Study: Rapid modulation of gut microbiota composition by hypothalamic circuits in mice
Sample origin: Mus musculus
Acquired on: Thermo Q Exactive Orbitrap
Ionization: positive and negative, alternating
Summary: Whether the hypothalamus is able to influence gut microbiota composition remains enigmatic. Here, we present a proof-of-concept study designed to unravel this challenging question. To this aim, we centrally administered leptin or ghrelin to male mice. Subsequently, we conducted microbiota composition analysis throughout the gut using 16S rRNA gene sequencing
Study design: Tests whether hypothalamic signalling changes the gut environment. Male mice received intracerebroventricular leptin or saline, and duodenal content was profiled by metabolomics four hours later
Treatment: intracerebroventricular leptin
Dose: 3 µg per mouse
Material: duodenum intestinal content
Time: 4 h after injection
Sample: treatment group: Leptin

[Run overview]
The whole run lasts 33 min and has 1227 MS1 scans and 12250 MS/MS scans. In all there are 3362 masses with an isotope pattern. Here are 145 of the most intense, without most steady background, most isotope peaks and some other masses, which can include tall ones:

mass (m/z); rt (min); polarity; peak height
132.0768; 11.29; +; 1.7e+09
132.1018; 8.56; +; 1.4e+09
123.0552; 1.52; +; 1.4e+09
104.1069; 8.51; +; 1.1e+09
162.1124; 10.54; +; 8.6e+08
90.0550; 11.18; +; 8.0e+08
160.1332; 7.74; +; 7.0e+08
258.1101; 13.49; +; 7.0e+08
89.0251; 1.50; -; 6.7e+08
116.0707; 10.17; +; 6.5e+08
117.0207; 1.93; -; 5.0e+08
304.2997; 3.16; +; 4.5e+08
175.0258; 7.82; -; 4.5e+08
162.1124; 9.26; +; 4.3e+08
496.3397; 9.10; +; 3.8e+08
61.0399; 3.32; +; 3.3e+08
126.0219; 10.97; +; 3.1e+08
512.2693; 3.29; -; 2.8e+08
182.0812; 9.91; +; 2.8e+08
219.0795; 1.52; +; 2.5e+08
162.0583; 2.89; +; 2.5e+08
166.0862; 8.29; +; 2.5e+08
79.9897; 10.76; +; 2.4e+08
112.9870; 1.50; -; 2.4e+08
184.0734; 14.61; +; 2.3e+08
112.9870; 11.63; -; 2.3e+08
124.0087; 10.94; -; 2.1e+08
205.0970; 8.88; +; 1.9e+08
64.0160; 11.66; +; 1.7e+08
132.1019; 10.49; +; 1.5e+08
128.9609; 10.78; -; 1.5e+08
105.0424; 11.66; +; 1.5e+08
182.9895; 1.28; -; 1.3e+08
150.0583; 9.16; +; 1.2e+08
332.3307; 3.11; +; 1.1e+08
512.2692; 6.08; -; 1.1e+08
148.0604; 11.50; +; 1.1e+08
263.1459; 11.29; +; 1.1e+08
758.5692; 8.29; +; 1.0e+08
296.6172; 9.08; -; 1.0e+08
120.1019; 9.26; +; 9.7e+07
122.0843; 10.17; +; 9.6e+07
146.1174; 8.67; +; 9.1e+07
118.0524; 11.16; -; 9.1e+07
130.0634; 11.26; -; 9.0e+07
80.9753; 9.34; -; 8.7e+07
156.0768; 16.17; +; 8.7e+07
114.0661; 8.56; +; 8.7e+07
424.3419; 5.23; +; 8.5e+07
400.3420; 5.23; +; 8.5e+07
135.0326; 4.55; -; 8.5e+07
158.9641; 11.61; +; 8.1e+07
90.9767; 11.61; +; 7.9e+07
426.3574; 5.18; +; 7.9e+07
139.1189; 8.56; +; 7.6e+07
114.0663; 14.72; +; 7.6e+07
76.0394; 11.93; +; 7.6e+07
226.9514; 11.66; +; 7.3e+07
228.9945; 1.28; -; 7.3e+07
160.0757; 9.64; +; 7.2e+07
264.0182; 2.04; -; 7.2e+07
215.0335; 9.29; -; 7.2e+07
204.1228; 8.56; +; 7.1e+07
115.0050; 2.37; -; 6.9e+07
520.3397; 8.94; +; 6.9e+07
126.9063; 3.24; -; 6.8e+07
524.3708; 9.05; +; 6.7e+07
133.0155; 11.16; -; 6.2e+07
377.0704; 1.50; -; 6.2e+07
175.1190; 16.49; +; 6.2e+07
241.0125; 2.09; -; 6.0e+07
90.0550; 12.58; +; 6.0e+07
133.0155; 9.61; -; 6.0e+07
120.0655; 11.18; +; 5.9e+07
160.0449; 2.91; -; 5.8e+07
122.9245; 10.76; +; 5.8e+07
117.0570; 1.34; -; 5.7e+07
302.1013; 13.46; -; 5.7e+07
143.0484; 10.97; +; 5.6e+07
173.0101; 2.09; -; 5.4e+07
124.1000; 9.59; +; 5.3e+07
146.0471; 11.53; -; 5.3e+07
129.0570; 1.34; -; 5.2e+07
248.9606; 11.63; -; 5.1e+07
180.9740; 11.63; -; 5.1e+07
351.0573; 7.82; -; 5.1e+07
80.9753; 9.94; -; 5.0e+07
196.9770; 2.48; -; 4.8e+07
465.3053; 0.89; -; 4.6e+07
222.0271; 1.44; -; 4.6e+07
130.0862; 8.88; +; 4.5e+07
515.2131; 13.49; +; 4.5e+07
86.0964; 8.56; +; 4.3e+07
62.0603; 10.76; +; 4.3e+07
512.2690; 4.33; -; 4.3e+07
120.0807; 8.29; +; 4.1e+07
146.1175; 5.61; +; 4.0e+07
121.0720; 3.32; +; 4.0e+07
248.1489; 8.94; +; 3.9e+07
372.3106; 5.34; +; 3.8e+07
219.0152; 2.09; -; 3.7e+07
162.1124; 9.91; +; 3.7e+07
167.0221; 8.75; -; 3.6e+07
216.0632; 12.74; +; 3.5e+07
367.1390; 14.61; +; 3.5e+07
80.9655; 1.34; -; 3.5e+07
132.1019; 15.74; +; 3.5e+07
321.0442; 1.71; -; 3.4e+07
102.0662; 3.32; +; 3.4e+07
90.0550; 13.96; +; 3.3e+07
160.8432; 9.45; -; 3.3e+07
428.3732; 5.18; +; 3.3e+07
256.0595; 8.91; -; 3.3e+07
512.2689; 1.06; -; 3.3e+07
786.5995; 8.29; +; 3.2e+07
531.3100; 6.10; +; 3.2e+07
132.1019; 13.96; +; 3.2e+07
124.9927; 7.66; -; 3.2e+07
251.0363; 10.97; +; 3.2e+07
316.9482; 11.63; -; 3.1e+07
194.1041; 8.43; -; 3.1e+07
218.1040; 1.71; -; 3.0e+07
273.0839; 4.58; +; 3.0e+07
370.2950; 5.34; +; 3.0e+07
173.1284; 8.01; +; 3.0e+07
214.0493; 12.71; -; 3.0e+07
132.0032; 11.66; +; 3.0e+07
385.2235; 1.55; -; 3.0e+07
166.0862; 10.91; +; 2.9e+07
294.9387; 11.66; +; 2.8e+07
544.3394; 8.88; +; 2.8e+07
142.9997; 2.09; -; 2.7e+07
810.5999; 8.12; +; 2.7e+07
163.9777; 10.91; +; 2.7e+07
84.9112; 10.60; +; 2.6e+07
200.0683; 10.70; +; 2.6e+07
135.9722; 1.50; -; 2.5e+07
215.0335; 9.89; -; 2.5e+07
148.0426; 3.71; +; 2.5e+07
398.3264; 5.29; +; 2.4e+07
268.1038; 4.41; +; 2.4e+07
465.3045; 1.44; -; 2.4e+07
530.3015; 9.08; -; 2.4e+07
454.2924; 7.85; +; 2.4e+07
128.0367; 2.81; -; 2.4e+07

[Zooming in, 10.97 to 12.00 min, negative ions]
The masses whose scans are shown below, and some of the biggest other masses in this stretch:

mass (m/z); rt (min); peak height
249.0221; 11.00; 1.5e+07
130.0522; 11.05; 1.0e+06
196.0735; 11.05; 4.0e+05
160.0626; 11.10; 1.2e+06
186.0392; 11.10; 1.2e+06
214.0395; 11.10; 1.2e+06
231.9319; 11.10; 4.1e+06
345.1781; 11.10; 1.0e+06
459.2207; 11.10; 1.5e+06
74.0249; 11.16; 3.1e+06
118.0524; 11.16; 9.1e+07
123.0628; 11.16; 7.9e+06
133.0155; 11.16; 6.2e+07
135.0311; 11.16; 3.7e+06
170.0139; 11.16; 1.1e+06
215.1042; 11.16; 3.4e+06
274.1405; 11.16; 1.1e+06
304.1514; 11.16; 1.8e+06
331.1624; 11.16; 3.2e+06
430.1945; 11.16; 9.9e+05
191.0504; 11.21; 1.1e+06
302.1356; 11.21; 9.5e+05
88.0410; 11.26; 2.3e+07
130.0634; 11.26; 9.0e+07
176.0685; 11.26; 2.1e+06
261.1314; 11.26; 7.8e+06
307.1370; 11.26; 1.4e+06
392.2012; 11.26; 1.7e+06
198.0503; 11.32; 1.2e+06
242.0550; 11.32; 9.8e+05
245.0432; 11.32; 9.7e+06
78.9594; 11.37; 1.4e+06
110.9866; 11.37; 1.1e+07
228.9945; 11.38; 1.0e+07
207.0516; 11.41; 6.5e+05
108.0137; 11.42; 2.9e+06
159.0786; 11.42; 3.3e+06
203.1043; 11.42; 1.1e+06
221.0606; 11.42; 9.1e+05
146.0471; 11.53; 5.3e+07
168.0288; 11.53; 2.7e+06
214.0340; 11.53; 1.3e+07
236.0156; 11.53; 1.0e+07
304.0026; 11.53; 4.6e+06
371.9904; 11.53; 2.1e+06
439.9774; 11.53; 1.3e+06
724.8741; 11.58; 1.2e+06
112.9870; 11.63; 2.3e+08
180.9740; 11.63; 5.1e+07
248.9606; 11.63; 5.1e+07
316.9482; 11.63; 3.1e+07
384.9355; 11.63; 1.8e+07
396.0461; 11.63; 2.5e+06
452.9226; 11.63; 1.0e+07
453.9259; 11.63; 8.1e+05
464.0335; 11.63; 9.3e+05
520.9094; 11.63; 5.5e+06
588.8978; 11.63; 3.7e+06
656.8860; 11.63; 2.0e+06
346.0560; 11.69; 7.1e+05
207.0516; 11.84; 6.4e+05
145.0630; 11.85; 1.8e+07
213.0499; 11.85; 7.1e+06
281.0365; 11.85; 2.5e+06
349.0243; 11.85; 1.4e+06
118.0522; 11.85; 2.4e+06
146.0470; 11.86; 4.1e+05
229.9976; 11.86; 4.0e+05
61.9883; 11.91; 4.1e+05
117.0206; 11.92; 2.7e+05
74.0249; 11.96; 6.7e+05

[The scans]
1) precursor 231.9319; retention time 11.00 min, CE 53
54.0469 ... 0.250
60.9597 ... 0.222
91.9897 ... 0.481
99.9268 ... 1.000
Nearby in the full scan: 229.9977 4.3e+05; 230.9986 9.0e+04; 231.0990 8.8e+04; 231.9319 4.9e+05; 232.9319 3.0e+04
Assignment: Reads as inorganic or metal-containing ion. This scan alone may not settle the call.

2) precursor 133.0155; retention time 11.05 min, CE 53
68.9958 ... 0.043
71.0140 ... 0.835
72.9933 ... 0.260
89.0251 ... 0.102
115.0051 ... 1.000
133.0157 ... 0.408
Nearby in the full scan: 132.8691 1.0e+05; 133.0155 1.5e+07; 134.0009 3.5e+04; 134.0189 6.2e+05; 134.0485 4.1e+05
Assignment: Ion formula probably C5HN4O-. This scan alone may not settle the call.

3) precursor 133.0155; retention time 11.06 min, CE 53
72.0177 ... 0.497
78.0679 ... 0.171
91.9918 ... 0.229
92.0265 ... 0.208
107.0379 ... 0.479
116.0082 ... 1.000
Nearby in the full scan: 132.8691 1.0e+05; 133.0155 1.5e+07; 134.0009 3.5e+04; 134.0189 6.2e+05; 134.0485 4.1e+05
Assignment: Ion formula probably C5HN4O-. This scan alone may not settle the call. Much of the strong signal is not assigned to this ion.

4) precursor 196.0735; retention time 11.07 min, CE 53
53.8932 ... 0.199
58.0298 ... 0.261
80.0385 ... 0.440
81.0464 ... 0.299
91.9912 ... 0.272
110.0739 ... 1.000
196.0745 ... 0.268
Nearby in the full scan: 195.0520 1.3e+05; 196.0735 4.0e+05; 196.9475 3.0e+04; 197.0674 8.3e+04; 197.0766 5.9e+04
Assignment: Tentatively N-Acetylhistidine, CC(=O)NC(Cc1cnc[nH]1)C(=O)O (C8H11N3O3, [M-H]-).
Possible structures for C8H11N3O3 [M-H]- (probability):
N-Acetylhistidine, CC(=O)NC(Cc1cnc[nH]1)C(=O)O: 0.54
2-acetamido-3-(1H-imidazol-2-yl)propanoic acid, CC(=O)NC(Cc1ncc[nH]1)C(=O)O (in silico): 0.04
3-(1-acetylimidazol-2-yl)-2-aminopropanoic acid, CC(=O)n1ccnc1CC(N)C(=O)O: 0.03
not listed: 0.39
Assigned peaks:
58.0298 C2H4NO-
80.0385 C4H4N2-•
81.0464 C4H5N2-
196.0745 C8H10N3O3- (precursor)

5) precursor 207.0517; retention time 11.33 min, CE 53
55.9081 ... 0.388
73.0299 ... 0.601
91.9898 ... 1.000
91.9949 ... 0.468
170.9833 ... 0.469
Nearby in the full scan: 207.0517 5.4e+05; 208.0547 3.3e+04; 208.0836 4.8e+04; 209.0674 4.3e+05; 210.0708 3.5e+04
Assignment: Ion formula probably C7H11O7-. This scan alone may not settle the call.
Assigned peaks:
73.0299 C3H5O2-

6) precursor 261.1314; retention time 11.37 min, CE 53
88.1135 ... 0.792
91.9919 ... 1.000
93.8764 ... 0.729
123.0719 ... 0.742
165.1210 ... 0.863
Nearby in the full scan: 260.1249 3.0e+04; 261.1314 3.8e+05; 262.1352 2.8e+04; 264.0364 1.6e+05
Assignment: Ion formula probably C8H17N6O4-. This scan alone may not settle the call. Much of the strong signal is not assigned to this ion.

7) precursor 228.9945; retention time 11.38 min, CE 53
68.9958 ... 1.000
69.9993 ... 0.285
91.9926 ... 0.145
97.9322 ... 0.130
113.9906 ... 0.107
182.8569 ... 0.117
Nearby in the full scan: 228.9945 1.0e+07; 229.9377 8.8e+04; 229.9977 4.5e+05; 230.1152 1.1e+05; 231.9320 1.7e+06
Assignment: Ion formula probably C4H3F6O4-. This scan alone may not settle the call.
Assigned peaks:
68.9958 CF3-

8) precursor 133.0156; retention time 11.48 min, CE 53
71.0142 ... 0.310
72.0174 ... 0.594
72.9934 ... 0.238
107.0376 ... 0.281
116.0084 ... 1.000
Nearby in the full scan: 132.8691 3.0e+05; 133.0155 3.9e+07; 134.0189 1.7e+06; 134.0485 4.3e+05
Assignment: Ion formula probably C5HN4O-. This scan alone may not settle the call. Much of the strong signal is not assigned to this ion.

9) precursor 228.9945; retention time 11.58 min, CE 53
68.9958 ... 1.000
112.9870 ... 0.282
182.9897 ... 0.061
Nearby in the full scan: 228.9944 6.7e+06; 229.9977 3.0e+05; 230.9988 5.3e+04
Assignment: Ion formula probably C4H3F6O4-.
Assigned peaks:
68.9958 CF3-
182.9897 C3HF6O2- (CH2O2 lost)

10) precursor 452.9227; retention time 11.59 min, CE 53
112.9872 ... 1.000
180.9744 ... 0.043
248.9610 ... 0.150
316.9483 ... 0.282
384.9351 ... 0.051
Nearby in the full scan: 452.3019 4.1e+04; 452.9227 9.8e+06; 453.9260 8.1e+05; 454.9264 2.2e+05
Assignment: Reads as inorganic or metal-containing ion.

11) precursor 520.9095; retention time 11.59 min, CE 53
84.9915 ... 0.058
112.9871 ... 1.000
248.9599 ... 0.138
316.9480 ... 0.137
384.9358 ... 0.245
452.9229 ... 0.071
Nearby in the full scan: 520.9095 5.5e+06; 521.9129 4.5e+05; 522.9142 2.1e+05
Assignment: Reads as inorganic or metal-containing ion.

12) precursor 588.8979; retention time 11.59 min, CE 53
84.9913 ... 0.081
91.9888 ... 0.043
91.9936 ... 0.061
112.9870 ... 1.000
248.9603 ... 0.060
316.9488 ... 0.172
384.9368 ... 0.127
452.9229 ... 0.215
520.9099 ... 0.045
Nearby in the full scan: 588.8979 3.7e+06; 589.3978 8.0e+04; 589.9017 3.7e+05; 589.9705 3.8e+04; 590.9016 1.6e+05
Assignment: Reads as inorganic or metal-containing ion.

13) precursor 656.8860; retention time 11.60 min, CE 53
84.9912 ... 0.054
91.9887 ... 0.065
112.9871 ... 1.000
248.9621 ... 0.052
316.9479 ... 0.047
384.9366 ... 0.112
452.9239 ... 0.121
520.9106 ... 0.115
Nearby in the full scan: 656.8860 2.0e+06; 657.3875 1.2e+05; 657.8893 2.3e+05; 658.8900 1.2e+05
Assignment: Reads as inorganic or metal-containing ion.

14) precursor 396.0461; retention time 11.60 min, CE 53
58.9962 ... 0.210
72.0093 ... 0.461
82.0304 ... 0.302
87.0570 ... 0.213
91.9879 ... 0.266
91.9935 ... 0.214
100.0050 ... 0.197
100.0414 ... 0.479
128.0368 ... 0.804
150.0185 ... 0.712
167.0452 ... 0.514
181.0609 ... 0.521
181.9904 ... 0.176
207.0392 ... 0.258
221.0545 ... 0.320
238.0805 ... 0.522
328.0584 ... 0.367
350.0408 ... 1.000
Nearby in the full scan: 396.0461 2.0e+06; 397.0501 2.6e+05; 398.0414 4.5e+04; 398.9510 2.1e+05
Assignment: Reads as magnesium adduct ion (MgC14H15N3O7Cl-).

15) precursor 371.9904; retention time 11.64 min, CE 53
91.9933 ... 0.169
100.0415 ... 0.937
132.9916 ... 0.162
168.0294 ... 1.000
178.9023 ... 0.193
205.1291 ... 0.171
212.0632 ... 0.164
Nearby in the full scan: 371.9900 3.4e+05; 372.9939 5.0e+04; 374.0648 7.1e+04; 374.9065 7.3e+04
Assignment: Reads as salt cluster ion (C8H10NO10Na4-).

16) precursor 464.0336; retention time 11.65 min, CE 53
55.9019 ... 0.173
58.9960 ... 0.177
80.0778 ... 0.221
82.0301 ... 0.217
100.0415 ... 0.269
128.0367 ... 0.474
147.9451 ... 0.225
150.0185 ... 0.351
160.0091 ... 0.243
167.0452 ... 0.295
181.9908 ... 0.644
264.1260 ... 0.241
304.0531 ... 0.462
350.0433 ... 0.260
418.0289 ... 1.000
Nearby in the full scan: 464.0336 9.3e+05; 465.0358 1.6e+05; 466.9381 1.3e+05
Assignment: Mass differences fit CH2O2 to 418.0289. Small ions: 82.0301 C4H4NO-. No formula scored well. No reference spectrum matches.

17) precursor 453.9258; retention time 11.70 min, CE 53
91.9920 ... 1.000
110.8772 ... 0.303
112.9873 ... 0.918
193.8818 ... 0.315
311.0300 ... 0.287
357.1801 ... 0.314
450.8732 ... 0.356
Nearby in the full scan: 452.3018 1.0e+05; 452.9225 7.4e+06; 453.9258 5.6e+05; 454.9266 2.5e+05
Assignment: Reads as inorganic or metal-containing ion. This scan alone may not settle the call.

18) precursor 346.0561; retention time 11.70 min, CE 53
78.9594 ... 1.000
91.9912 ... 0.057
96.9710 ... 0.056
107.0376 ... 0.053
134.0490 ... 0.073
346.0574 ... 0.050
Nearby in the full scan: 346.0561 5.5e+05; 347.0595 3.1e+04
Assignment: Likely adenosine 5'-monophosphate, Nc1ncnc2c1ncn2C1OC(COP(=O)(O)O)C(O)C1O (C10H14N5O7P, [M-H]-). Class: Purine nucleotides.
Possible structures for C10H14N5O7P [M-H]- (probability):
adenosine 5'-monophosphate, Nc1ncnc2c1ncn2C1OC(COP(=O)(O)O)C(O)C1O: 0.84
not listed: 0.16
Assigned peaks:
78.9594 O3P- metaphosphate
346.0574 C10H13N5O7P- (precursor)

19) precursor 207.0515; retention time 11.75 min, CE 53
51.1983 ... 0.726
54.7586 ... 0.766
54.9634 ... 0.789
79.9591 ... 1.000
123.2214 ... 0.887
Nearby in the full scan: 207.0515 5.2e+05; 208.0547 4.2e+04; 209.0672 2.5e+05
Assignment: Ion formula C7H11O7-; adduct and structure open. This scan alone may not settle the call. Much of the strong signal is not assigned to this ion.

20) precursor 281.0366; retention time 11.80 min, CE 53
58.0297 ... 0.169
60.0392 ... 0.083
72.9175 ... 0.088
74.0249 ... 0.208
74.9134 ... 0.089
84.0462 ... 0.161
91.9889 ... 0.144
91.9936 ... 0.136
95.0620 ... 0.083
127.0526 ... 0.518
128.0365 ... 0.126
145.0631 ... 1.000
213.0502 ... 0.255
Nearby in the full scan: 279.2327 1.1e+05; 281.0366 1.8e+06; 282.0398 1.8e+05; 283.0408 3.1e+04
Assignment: Small ions: 95.0620 C5H7N2-, 74.0249 C2H4NO2-, 58.0297 C2H4NO-. Often a marker: 74.0249 (glycinate); isomers are possible. No formula scored well. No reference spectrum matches.

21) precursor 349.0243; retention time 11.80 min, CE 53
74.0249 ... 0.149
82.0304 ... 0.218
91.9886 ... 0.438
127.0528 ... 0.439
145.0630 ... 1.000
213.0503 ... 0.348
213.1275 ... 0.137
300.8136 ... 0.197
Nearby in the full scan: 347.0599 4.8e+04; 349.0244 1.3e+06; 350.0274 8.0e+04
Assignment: Small ions: 82.0304 C4H4NO-, 74.0249 C2H4NO2-. No formula scored well. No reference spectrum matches.

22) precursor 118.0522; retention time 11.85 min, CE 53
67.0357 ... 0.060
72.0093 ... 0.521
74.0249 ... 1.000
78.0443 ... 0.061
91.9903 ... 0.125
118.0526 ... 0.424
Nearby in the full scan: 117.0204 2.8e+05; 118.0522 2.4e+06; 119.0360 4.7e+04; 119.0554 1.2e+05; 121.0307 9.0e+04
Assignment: Small ions: 74.0249 C2H4NO2-, 72.0093 C2H2NO2-. Often a marker: 74.0249 (glycinate); isomers are possible. No formula scored well. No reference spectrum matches.

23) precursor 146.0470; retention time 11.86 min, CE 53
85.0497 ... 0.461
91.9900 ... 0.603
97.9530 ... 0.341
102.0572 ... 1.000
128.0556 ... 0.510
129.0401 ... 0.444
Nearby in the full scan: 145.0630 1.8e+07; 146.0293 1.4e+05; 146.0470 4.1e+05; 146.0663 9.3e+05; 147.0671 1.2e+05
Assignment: Likely formula C5H9NO4 ([M-H]-, ion C5H8NO4-). The spectrum may be mixed.

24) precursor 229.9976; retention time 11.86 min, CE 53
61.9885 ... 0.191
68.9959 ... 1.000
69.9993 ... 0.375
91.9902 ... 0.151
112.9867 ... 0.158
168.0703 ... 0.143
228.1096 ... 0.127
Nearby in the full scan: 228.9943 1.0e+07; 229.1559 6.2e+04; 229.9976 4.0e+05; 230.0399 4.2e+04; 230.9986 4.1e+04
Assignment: Ion formula probably C4H3F6O4-. The selected precursor is its M+1 isotope peak.

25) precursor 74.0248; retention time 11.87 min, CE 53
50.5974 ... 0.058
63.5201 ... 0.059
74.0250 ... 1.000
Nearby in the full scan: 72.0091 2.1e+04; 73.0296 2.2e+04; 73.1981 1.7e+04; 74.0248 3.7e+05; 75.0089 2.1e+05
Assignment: Ion formula probably C2H4NO2-. May be an in-source fragment.

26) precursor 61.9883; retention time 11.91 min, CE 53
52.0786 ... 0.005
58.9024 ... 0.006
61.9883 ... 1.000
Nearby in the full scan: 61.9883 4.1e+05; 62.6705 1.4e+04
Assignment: Ion formula probably NO3-. May be an in-source fragment.

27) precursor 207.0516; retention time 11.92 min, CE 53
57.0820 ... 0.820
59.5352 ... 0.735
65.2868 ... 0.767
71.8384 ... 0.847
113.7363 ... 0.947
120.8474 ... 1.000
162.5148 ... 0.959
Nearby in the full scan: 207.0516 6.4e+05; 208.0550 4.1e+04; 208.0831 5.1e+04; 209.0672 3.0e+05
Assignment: Ion formula probably C7H11O7-. This scan alone may not settle the call. Much of the strong signal is not assigned to this ion.

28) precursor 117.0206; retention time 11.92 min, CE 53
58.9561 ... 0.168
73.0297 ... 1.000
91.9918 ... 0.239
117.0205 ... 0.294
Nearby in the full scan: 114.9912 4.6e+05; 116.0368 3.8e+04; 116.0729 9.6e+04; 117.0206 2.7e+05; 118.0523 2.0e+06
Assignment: Ion formula probably C5HN4-. Another ion of the same compound would help confirm this.

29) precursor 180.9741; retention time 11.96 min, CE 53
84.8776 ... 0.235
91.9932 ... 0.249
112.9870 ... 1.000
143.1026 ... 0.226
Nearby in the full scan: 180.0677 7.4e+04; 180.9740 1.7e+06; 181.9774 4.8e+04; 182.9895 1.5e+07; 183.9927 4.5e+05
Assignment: Reads as inorganic or metal-containing ion.

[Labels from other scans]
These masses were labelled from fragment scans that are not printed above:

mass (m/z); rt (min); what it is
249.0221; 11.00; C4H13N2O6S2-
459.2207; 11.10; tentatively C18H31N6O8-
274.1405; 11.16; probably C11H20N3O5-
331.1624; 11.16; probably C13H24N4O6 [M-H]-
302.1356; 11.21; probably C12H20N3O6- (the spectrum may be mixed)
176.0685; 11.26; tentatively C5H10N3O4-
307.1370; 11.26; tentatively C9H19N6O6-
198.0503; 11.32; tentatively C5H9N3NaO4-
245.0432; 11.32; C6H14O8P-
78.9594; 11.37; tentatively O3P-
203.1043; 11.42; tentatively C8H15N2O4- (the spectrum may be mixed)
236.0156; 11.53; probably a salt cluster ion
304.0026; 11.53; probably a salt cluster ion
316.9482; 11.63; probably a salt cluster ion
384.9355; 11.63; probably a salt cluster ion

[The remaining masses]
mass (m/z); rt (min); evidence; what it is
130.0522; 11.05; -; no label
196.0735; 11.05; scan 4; tentatively N-Acetylhistidine, C8H11N3O3 [M-H]-
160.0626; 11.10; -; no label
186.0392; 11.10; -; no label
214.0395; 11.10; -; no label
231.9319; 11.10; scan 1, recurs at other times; probably an inorganic or metal-containing ion (perhaps background, or a peak's tail)
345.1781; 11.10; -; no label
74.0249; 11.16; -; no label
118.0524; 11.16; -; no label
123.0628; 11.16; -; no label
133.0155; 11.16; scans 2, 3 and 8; tentatively C5HN4O-
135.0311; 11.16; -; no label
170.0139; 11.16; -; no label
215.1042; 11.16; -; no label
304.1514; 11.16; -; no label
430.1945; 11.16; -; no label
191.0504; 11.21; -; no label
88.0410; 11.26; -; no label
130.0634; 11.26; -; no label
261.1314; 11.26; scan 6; tentatively C8H17N6O4- (the spectrum may be mixed)
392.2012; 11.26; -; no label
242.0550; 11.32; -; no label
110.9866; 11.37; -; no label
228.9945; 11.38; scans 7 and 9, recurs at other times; tentatively C4H3F6O4- (perhaps background, or a peak's tail)
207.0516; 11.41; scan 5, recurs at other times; tentatively C7H11O7- (perhaps background, or a peak's tail)
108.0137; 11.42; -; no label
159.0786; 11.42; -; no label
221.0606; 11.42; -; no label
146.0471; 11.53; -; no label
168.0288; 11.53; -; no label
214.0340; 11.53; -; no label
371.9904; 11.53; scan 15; probably a salt cluster ion
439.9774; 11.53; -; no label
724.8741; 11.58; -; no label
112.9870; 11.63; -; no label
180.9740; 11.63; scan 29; probably an inorganic or metal-containing ion
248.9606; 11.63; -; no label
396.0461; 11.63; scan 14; probably a magnesium adduct ion
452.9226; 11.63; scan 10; probably an inorganic or metal-containing ion
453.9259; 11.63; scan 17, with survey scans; probably an isotope peak of 452.9226
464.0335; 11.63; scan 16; no label
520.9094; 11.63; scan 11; probably an inorganic or metal-containing ion
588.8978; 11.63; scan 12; probably an inorganic or metal-containing ion
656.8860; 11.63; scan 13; probably an inorganic or metal-containing ion
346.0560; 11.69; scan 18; likely adenosine 5'-monophosphate, C10H14N5O7P [M-H]-
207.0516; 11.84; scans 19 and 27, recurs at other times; probably C7H11O7- (the spectrum may be mixed) (perhaps background, or a peak's tail)
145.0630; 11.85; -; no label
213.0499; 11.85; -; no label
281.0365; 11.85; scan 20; no label
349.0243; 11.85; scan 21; no label
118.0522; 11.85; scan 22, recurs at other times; no label (perhaps background, or a peak's tail)
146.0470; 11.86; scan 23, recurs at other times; probably C5H9NO4 [M-H]- (the spectrum may be mixed) (perhaps background, or a peak's tail)
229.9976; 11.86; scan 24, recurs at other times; perhaps an isotope peak of C4H3F6O4- (perhaps background, or a peak's tail)
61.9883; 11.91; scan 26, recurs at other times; tentatively NO3- (perhaps background, or a peak's tail)
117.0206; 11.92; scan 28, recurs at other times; tentatively C5HN4- (perhaps background, or a peak's tail)
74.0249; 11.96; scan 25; tentatively C2H4NO2-